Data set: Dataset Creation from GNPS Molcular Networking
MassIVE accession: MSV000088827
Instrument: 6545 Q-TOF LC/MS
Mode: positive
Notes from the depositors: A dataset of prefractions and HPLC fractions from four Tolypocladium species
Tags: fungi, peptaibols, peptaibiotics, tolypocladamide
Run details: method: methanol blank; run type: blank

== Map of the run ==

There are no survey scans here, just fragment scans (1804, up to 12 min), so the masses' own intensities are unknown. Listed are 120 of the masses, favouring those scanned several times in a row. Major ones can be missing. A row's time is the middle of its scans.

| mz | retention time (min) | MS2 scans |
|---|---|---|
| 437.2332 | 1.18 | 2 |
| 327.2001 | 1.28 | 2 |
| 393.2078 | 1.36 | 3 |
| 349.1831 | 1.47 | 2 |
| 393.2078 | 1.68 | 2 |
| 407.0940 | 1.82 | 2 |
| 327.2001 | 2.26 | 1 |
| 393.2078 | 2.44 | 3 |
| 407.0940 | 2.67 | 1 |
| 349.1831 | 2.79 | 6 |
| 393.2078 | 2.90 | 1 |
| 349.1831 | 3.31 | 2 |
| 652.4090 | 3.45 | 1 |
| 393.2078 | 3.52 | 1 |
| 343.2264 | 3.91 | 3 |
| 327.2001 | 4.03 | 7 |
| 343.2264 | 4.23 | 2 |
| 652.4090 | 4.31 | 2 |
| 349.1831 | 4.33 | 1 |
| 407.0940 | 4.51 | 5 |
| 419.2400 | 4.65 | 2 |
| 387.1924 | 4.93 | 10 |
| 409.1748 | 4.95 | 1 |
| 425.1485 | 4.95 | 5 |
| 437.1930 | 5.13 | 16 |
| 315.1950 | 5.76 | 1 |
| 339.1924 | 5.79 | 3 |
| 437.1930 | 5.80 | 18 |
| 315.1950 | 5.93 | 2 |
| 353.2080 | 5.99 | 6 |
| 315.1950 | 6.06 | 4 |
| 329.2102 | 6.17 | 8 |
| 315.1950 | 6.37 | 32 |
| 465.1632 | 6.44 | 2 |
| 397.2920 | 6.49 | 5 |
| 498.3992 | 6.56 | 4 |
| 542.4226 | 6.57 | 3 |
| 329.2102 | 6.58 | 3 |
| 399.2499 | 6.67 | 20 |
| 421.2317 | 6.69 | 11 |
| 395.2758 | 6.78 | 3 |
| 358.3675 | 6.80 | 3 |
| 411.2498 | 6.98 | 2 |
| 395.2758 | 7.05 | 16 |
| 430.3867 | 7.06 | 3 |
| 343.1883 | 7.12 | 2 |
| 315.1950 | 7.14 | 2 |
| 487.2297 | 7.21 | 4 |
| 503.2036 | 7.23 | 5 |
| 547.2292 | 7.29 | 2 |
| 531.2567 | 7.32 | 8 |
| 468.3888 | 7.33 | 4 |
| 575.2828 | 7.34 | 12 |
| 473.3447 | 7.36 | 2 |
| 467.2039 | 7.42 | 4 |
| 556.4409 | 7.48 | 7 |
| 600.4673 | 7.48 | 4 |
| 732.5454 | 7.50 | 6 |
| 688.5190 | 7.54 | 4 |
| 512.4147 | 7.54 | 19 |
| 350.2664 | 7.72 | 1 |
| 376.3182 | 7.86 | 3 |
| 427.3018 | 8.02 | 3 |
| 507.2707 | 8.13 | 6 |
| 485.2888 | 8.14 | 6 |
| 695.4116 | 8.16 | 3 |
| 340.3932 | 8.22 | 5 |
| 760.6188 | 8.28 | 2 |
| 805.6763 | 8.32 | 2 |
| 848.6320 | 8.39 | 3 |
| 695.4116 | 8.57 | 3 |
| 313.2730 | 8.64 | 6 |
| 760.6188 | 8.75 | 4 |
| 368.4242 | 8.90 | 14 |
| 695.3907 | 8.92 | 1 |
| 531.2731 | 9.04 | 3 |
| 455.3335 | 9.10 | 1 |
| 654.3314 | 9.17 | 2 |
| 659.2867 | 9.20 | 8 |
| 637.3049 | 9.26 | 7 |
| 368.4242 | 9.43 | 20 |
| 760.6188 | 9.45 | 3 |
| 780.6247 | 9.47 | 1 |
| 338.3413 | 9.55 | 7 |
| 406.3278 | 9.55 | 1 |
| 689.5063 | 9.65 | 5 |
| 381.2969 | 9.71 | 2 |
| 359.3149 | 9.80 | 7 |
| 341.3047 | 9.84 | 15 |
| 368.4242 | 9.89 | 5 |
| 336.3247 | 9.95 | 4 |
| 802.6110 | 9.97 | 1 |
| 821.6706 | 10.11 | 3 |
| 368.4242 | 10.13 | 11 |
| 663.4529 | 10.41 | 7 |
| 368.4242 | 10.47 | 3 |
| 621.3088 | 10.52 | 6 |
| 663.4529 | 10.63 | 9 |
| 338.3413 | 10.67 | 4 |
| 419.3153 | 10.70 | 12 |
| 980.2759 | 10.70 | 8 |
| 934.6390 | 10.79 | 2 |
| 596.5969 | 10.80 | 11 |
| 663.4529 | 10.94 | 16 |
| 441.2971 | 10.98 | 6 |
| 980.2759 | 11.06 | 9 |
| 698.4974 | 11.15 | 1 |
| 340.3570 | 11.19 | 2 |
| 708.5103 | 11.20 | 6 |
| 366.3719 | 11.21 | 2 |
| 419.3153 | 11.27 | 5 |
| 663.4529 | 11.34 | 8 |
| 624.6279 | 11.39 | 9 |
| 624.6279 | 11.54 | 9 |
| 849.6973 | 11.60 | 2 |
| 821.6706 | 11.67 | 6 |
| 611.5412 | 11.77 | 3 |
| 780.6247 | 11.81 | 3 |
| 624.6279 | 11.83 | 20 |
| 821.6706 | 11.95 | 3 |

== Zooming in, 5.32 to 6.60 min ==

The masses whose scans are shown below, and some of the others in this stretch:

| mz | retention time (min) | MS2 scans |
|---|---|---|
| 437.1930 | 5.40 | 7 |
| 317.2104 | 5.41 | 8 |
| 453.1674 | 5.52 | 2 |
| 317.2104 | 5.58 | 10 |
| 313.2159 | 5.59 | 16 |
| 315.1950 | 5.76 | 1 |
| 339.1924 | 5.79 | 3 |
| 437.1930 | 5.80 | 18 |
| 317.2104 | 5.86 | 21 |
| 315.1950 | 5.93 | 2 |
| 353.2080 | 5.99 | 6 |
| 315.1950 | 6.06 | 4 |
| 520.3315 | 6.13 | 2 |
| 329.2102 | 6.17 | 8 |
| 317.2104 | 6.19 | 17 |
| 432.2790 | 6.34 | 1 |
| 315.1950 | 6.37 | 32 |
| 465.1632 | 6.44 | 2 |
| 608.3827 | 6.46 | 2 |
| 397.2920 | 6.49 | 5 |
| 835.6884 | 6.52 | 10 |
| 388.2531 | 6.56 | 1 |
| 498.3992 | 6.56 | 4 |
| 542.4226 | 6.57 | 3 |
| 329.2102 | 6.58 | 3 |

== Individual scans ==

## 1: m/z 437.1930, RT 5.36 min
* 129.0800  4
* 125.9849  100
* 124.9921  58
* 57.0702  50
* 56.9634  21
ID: Best ion formula, uncertain: C24H30NaO6+. A better scan would help confirm this. Much of the strong signal is not assigned to this ion.

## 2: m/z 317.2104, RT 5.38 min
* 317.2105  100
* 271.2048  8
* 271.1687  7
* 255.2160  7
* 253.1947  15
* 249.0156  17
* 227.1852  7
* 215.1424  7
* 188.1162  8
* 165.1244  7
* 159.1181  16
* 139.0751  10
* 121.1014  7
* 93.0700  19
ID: C20H29O3+; most likely C20H28O3 as [M+H]+. No structure assigned.

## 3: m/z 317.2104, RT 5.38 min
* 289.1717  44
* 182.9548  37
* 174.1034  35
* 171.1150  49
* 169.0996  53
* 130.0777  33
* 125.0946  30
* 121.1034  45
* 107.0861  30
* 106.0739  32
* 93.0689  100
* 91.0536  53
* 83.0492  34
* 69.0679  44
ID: By mass alone: 107.0861 C8H11+, 93.0689 C7H9+, 91.0536 C7H7+. Formula: undetermined. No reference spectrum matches.

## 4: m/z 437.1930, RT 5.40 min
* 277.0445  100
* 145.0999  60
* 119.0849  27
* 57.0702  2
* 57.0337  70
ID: Best ion formula, uncertain: C24H30NaO6+. A better scan would help confirm this.

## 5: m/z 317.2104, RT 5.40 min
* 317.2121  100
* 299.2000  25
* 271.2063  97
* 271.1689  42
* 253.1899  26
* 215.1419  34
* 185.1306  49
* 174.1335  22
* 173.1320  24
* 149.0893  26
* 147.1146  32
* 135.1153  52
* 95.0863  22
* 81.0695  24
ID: C20H29O3+; most likely C20H28O3 as [M+H]+. No structure assigned.
Peak formulas, by exact mass: 81.0695 = C6H9+ | 95.0863 = C7H11+ | 173.1320 = C13H17+ loss of C7H12O3 | 215.1419 = C15H19O+ loss of C5H10O2 | 271.1689 = C18H23O2+ loss of C2H6O | 271.2063 = C19H27O+ loss of CH2O2 | 299.2000 = C20H27O2+ loss of H2O | 317.2121 = precursor

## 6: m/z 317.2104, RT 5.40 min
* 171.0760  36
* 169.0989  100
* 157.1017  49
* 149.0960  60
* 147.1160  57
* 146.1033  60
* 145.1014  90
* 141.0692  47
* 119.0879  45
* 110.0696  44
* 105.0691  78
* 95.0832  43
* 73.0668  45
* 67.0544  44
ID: C20H29O3+; most likely C20H28O3 as [M+H]+. No structure assigned.
Peak formulas, by exact mass: 67.0544 = C5H7+ | 105.0691 = C8H9+ | 141.0692 = C11H9+ loss of C9H20O3 | 145.1014 = C11H13+ loss of C9H16O3 | 147.1160 = C11H15+ loss of C9H14O3 | 149.0960 = C10H13O+ loss of C10H16O2 | 157.1017 = C12H13+ loss of C8H16O3

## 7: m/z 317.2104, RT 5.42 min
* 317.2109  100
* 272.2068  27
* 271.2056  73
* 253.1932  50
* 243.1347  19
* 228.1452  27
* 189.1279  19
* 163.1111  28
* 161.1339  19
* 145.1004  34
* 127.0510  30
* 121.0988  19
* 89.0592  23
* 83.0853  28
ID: C20H29O3+; most likely C20H28O3 as [M+H]+. No structure assigned.
Peak formulas, by exact mass: 83.0853 = C6H11+ | 145.1004 = C11H13+ loss of C9H16O3 | 163.1111 = C11H15O+ loss of C9H14O2 | 189.1279 = C13H17O+ loss of C7H12O2 | 253.1932 = C19H25+ loss of CH2O2 + H2O | 271.2056 = C19H27O+ loss of CH2O2 | 317.2109 = precursor

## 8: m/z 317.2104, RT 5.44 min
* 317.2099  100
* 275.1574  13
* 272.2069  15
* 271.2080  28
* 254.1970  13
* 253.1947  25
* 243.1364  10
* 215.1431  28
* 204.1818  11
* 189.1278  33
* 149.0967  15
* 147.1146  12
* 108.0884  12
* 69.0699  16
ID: Ion formula C20H29O3+; adduct and structure open.
Peak formulas, by exact mass: 69.0699 = C5H9+ | 149.0967 = C10H13O+ loss of C10H16O2 | 189.1278 = C13H17O+ loss of C7H12O2 | 215.1431 = C15H19O+ loss of C5H10O2 | 243.1364 = C16H19O2+ loss of C4H10O | 253.1947 = C19H25+ loss of CH2O2 + H2O | 317.2099 = precursor

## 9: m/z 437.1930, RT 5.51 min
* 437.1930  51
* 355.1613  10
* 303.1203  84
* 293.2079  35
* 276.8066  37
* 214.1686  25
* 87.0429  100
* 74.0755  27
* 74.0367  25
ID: Best ion formula, uncertain: C24H30NaO6+. A better scan would help confirm this.
Ranked candidates for C24H30O6 [M+Na]+: Eplerenone, COC(=O)C1CC2=CC(=O)CCC2(C)C23OC2CC2(C)C(CCC24CCC(=O)O4)C13, p=17% | other, p=83%
Peak formulas, by exact mass: 87.0429 = C4H7O2+ | 437.1930 = precursor

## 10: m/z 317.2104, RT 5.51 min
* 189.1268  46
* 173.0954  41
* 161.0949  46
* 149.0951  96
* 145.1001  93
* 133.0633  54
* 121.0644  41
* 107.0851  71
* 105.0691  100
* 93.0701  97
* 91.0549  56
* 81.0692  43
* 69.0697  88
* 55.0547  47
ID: C20H29O3+; most likely C20H28O3 as [M+H]+. No structure assigned.
Peak formulas, by exact mass: 55.0547 = C4H7+ | 69.0697 = C5H9+ | 81.0692 = C6H9+ | 91.0549 = C7H7+ | 93.0701 = C7H9+ | 105.0691 = C8H9+ | 107.0851 = C8H11+ | 121.0644 = C8H9O+ loss of C12H20O2 | 145.1001 = C11H13+ loss of C9H16O3 | 149.0951 = C10H13O+ loss of C10H16O2 | 161.0949 = C11H13O+ loss of C9H16O2 | 173.0954 = C12H13O+ loss of C8H16O2 | 189.1268 = C13H17O+ loss of C7H12O2

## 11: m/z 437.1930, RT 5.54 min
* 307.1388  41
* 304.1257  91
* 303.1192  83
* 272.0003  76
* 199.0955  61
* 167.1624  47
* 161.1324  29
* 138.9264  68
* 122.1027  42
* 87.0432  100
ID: Best ion formula, uncertain: C24H30NaO6+. A better scan would help confirm this.

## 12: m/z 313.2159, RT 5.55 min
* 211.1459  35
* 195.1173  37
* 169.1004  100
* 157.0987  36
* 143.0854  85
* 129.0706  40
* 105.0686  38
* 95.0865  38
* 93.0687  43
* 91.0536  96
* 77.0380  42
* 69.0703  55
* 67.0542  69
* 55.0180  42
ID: By mass alone: 169.1004 C13H13+, 143.0854 C11H11+, 129.0706 C10H9+, 91.0536 C7H7+, 77.0380 C6H5+, 69.0703 C5H9+, 67.0542 C5H7+, 55.0180 C3H3O+. Formula: undetermined. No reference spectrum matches.

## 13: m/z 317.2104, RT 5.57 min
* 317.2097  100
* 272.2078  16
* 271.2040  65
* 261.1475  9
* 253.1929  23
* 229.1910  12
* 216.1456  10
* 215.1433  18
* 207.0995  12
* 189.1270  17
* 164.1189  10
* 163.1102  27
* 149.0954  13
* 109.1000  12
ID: Ion formula C20H29O3+; adduct and structure open.

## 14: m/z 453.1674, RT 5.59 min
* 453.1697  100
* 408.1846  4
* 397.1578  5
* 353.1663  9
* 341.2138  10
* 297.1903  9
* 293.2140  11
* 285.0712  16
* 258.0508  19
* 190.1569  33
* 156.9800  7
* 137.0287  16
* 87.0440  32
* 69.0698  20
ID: By mass alone: 87.0440 C4H7O2+, 69.0698 C5H9+. Formula: undetermined. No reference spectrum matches.

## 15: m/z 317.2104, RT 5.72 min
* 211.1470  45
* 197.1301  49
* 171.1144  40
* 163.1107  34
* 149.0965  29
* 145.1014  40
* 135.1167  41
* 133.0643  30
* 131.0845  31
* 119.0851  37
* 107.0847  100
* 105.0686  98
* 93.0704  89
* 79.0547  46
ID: C20H29O3+; most likely C20H28O3 as [M+H]+. No structure assigned.
Ranked candidates for C20H28O3 [M+H]+: C=CC1(C)CC2CCC3C(C)(C(=O)O)CCCC3(C)C2=CC1=O, p=18% | other, p=82%
Peak formulas, by exact mass: 79.0547 = C6H7+ | 93.0704 = C7H9+ | 107.0847 = C8H11+ | 119.0851 = C9H11+ loss of C11H18O3 | 131.0845 = C10H11+ loss of C10H18O3 | 133.0643 = C9H9O+ loss of C11H20O2 | 135.1167 = C10H15+ loss of C10H14O3 | 145.1014 = C11H13+ loss of C9H16O3 | 149.0965 = C10H13O+ loss of C10H16O2 | 163.1107 = C11H15O+ loss of C9H14O2 | 211.1470 = C16H19+ loss of C4H10O3

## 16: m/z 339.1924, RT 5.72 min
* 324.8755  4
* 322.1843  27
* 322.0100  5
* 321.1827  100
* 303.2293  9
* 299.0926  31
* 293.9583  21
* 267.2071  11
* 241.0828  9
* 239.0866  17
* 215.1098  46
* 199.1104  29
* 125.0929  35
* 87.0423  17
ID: C20H28NaO3+; most likely C20H28O3 as [M+Na]+. No structure assigned. Class: Prenol lipids.
Ranked candidates for C20H28O3 [M+Na]+: CC(C)(O)c1ccc2c(c1)CCC1C(C)(C(=O)O)CCCC21C, p=44% | CC(C)c1ccc2c(c1)C(O)CC1C(C)(C(=O)O)CCCC21C, p=8% | other, p=48%
Peak formulas, by exact mass: 125.0929 = C6H14NaO+ | 241.0828 = C13H14NaO3+ loss of C7H14 | 321.1827 = C20H26NaO2+ loss of H2O

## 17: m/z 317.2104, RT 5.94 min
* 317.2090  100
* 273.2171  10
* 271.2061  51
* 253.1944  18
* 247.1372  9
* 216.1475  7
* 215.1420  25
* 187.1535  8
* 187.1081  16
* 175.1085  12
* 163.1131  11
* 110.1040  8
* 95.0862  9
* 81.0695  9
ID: Ion formula C20H29O3+; adduct and structure open.
Peak formulas, by exact mass: 81.0695 = C6H9+ | 95.0862 = C7H11+ | 215.1420 = C15H19O+ loss of C5H10O2 | 253.1944 = C19H25+ loss of CH2O2 + H2O | 271.2061 = C19H27O+ loss of CH2O2 | 317.2090 = precursor

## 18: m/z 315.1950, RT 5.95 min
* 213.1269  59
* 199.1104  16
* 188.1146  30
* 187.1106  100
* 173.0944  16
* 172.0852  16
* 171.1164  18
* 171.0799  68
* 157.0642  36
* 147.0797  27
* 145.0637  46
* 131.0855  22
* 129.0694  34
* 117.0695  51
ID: C20H27O3+; most likely C20H26O3 as [M+H]+. No structure assigned. Class: Prenol lipids.
Ranked candidates for C20H26O3 [M+H]+: CC(C)c1ccc2c(c1)C(=O)CC1C(C)(C(=O)O)CCCC21C, p=19% | CC(C)c1ccc2c(c1)C(=O)CC1C(C)(OC=O)CCCC21C, p=8% | COC(=O)C1(C)CCCC2(C)c3cc(C(C)=O)ccc3CCC12, p=4% | other, p=69%
Peak formulas, by exact mass: 117.0695 = C9H9+ loss of C11H18O3 | 129.0694 = C10H9+ loss of C10H18O3 | 131.0855 = C10H11+ loss of C10H16O3 | 145.0637 = C10H9O+ loss of C10H18O2 | 147.0797 = C10H11O+ loss of C10H16O2 | 157.0642 = C11H9O+ loss of C9H18O2 | 171.0799 = C12H11O+ loss of C8H16O2 | 171.1164 = C13H15+ loss of C7H12O3 | 187.1106 = C13H15O+ loss of C7H12O2 | 199.1104 = C14H15O+ loss of C6H12O2 | 213.1269 = C15H17O+ loss of C5H10O2

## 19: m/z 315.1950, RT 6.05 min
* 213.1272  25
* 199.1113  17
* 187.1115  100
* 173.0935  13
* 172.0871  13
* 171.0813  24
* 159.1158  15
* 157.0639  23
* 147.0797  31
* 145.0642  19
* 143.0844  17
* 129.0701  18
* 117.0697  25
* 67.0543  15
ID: C20H27O3+; most likely C20H26O3 as [M+H]+. No structure assigned. Class: Prenol lipids.
Ranked candidates for C20H26O3 [M+H]+: CC(C)c1ccc2c(c1)C(=O)CC1C(C)(C(=O)O)CCCC21C, p=19% | CC(C)c1ccc2c(c1)C(=O)CC1C(C)(OC=O)CCCC21C, p=8% | other, p=73%
Peak formulas, by exact mass: 67.0543 = C5H7+ | 117.0697 = C9H9+ loss of C11H18O3 | 129.0701 = C10H9+ loss of C10H18O3 | 143.0844 = C11H11+ loss of C9H16O3 | 145.0642 = C10H9O+ loss of C10H18O2 | 147.0797 = C10H11O+ loss of C10H16O2 | 157.0639 = C11H9O+ loss of C9H18O2 | 159.1158 = C12H15+ loss of C8H12O3 | 171.0813 = C12H11O+ loss of C8H16O2 | 172.0871 = C12H12O+• | 187.1115 = C13H15O+ loss of C7H12O2 | 199.1113 = C14H15O+ loss of C6H12O2 | 213.1272 = C15H17O+ loss of C5H10O2

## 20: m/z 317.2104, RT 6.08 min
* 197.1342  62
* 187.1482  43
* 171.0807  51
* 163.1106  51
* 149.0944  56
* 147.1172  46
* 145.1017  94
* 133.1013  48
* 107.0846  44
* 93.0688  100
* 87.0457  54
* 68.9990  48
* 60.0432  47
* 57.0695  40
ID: Ion formula C20H29O3+; adduct and structure open.
Ranked candidates for C20H28O3 [M+H]+: CC1(O)CCC2C3CCC4=CC(=O)CCC4(C)C34OC4CC21C, p=10% | C=C1CC23CCC4C(C)(C)C(O)C(=O)CC4(C)C2CC1CC3=O, p=4% | other, p=86%
Peak formulas, by exact mass: 57.0695 = C4H9+ | 93.0688 = C7H9+ | 107.0846 = C8H11+ | 133.1013 = C10H13+ loss of C10H16O3 | 145.1017 = C11H13+ loss of C9H16O3 | 147.1172 = C11H15+ loss of C9H14O3 | 163.1106 = C11H15O+ loss of C9H14O2 | 171.0807 = C12H11O+ loss of C8H18O2 | 187.1482 = C14H19+ loss of C6H10O3

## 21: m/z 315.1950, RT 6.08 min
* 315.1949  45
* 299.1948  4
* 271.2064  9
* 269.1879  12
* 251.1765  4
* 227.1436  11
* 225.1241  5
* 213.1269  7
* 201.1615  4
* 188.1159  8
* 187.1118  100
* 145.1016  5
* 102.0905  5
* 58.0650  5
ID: C20H26O3, [M+H]+: 1,4a-dimethyl-9-oxo-7-propan-2-yl-3,4,10,10a-tetrahydro-2H-phenanthrene-1-carboxylic acid or an isomer (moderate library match). CC(C)c1ccc2c(c1)C(=O)CC1C(C)(C(=O)O)CCCC21C. (Lipids and lipid-like molecules / Prenol lipids).
Peak formulas, by exact mass: 187.1118 = C13H15O+ loss of C7H12O2 | 213.1269 = C15H17O+ loss of C5H10O2 | 227.1436 = C16H19O+ loss of C4H8O2 | 269.1879 = C19H25O+ loss of CH2O2 | 271.2064 = C19H27O+ loss of CO2 | 315.1949 = precursor

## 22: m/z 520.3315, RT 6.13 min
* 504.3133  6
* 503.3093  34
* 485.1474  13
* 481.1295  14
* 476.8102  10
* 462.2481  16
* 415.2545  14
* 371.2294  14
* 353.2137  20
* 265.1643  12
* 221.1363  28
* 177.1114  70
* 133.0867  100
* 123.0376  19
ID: [M+NH4]+ of C22H46O12; best candidate, uncertain: undecaethylene glycol, OCCOCCOCCOCCOCCOCCOCCOCCOCCOCCOCCO. Class: Organooxygen compounds. A better scan would help confirm this.
Ranked candidates for C22H46O12 [M+NH4]+: undecaethylene glycol, OCCOCCOCCOCCOCCOCCOCCOCCOCCOCCOCCO, p=53% | other, p=47%
Peak formulas, by exact mass: 133.0867 = C6H13O3+ | 177.1114 = C8H17O4+ | 265.1643 = C12H25O6+ | 415.2545 = C18H39O10+ loss of C4H11NO2

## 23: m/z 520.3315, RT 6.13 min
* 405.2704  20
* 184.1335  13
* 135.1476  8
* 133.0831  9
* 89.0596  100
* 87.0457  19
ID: Ion formula C22H50NO12+; adduct and structure open. Class: Organooxygen compounds.
Peak formulas, by exact mass: 89.0596 = C4H9O2+ | 184.1335 = C10H18NO2+

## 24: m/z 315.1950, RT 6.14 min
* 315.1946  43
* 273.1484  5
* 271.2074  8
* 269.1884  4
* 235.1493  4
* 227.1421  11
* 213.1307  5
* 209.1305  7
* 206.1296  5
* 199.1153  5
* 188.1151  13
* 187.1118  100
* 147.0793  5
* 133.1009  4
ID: [M+H]+, C20H26O3, O=C(O)C1(C)CCCC2(C)c3ccc(C(C)C)cc3C(=O)CC12, 1,4a-dimethyl-9-oxo-7-propan-2-yl-3,4,10,10a-tetrahydro-2H-phenanthrene-1-carboxylic acid [level 2]. Class: Lipids and lipid-like molecules > Prenol lipids.
Peak formulas, by exact mass: 147.0793 = C10H11O+ loss of C10H16O2 | 187.1118 = C13H15O+ loss of C7H12O2 | 227.1421 = C16H19O+ loss of C4H8O2 | 269.1884 = C19H25O+ loss of CH2O2 | 273.1484 = C17H21O3+ loss of C3H6 | 315.1946 = precursor

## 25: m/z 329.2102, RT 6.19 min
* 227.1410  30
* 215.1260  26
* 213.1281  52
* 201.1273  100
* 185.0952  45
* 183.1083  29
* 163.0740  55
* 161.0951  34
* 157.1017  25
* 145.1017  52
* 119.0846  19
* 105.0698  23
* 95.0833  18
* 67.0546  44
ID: Ion formula C21H29O3+; adduct and structure open.
Ranked candidates for C21H28O3 [M+H]+: Cc1c(C(C)C)ccc2c1C(=O)CC1C(C)(C(=O)O)CCCC21C, p=15% | other, p=85%
Peak formulas, by exact mass: 67.0546 = C5H7+ | 105.0698 = C8H9+ | 119.0846 = C9H11+ | 145.1017 = C11H13+ loss of C10H16O3 | 157.1017 = C12H13+ loss of C9H16O3 | 161.0951 = C11H13O+ loss of C10H16O2 | 185.0952 = C13H13O+ loss of C8H16O2 | 201.1273 = C14H17O+ loss of C7H12O2 | 213.1281 = C15H17O+ loss of C6H12O2

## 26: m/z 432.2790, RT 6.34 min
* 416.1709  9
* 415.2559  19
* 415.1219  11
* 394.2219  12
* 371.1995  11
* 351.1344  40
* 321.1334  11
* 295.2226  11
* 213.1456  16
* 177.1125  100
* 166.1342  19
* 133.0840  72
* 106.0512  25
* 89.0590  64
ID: Best ion formula, uncertain: C18H42NO10+. A better scan would help confirm this.

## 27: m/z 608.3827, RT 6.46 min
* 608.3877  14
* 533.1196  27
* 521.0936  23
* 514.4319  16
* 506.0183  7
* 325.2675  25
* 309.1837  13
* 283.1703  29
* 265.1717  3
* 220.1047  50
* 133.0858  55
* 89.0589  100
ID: [M+NH4]+ of C26H54O14, probably HO-PEG13-OH, OCCOCCOCCOCCOCCOCCOCCOCCOCCOCCOCCOCCOCCO.
Ranked candidates for C26H54O14 [M+NH4]+: HO-PEG13-OH, OCCOCCOCCOCCOCCOCCOCCOCCOCCOCCOCCOCCOCCO, p=87% | other, p=13%
Peak formulas, by exact mass: 89.0589 = C4H9O2+ (piece *CCOCCO) | 133.0858 = C6H13O3+ (piece *CCOCCOCCO) | 283.1703 = C19H23O2+ | 309.1837 = C21H25O2+ | 608.3877 = precursor

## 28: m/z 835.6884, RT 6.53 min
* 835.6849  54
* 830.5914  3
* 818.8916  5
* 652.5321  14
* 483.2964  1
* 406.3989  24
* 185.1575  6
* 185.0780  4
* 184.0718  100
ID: C46H96N2O8P+; most likely C46H95N2O8P as [M+H]+. No structure assigned. A better scan would help confirm this.
Peak formulas, by exact mass: 835.6849 = precursor

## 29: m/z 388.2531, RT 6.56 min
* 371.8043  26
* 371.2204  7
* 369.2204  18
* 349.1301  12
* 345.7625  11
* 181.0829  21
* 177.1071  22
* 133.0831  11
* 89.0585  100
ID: Best ion formula, uncertain: C16H38NO9+. Much of the strong signal is not assigned to this ion.

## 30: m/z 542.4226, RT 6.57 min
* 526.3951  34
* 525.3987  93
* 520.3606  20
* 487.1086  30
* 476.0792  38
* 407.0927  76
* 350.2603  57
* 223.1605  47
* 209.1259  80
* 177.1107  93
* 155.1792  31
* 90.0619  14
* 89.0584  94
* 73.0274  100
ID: By mass alone: 155.1792 C11H23+, 73.0274 C3H5O2+. Formula: undetermined. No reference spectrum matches.

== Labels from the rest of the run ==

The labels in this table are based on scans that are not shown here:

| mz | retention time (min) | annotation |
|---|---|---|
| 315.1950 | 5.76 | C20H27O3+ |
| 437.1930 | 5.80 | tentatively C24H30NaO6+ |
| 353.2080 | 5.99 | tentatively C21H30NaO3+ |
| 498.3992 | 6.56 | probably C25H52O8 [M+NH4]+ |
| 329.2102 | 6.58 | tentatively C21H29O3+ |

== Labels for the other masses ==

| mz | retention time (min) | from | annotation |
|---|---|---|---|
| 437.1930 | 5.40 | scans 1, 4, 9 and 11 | tentatively C24H30NaO6+ (the spectrum may be mixed) |
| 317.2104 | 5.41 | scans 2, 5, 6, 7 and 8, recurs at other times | probably C20H28O3 [M+H]+ (perhaps background, or a peak's tail) |
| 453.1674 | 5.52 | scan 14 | unknown |
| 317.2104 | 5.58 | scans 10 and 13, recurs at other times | probably C20H28O3 [M+H]+ (perhaps background, or a peak's tail) |
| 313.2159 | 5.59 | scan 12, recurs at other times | unknown (perhaps background, or a peak's tail) |
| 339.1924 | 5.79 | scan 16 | probably C20H28O3 [M+Na]+ |
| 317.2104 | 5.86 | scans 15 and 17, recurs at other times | probably C20H28O3 [M+H]+ (perhaps background, or a peak's tail) |
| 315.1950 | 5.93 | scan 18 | probably C20H26O3 [M+H]+ |
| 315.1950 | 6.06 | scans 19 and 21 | tentatively 1,4a-dimethyl-9-oxo-7-propan-2-yl-3,4,10,10a-tetrahydro-2H-phenanthrene-1-carboxylic acid or an isomer, C20H26O3 [M+H]+ |
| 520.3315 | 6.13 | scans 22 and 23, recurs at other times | tentatively undecaethylene glycol, C22H46O12 [M+NH4]+, usually a lab contaminant (perhaps background, or a peak's tail) |
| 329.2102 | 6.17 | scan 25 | C21H29O3+ |
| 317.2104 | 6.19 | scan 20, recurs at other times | C20H29O3+ (perhaps background, or a peak's tail) |
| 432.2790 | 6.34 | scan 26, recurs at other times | tentatively C18H42NO10+ (perhaps background, or a peak's tail) |
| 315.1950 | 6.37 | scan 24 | putatively 1,4a-dimethyl-9-oxo-7-propan-2-yl-3,4,10,10a-tetrahydro-2H-phenanthrene-1-carboxylic acid, C20H26O3 [M+H]+ |
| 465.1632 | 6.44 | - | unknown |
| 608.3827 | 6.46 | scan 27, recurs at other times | likely HO-PEG13-OH, C26H54O14 [M+NH4]+, usually a lab contaminant (perhaps background, or a peak's tail) |
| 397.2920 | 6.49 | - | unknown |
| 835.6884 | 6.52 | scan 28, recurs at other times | probably C46H95N2O8P [M+H]+ (perhaps background, or a peak's tail) |
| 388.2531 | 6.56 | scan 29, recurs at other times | tentatively C16H38NO9+ (the spectrum may be mixed) (perhaps background, or a peak's tail) |
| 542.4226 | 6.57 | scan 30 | unknown |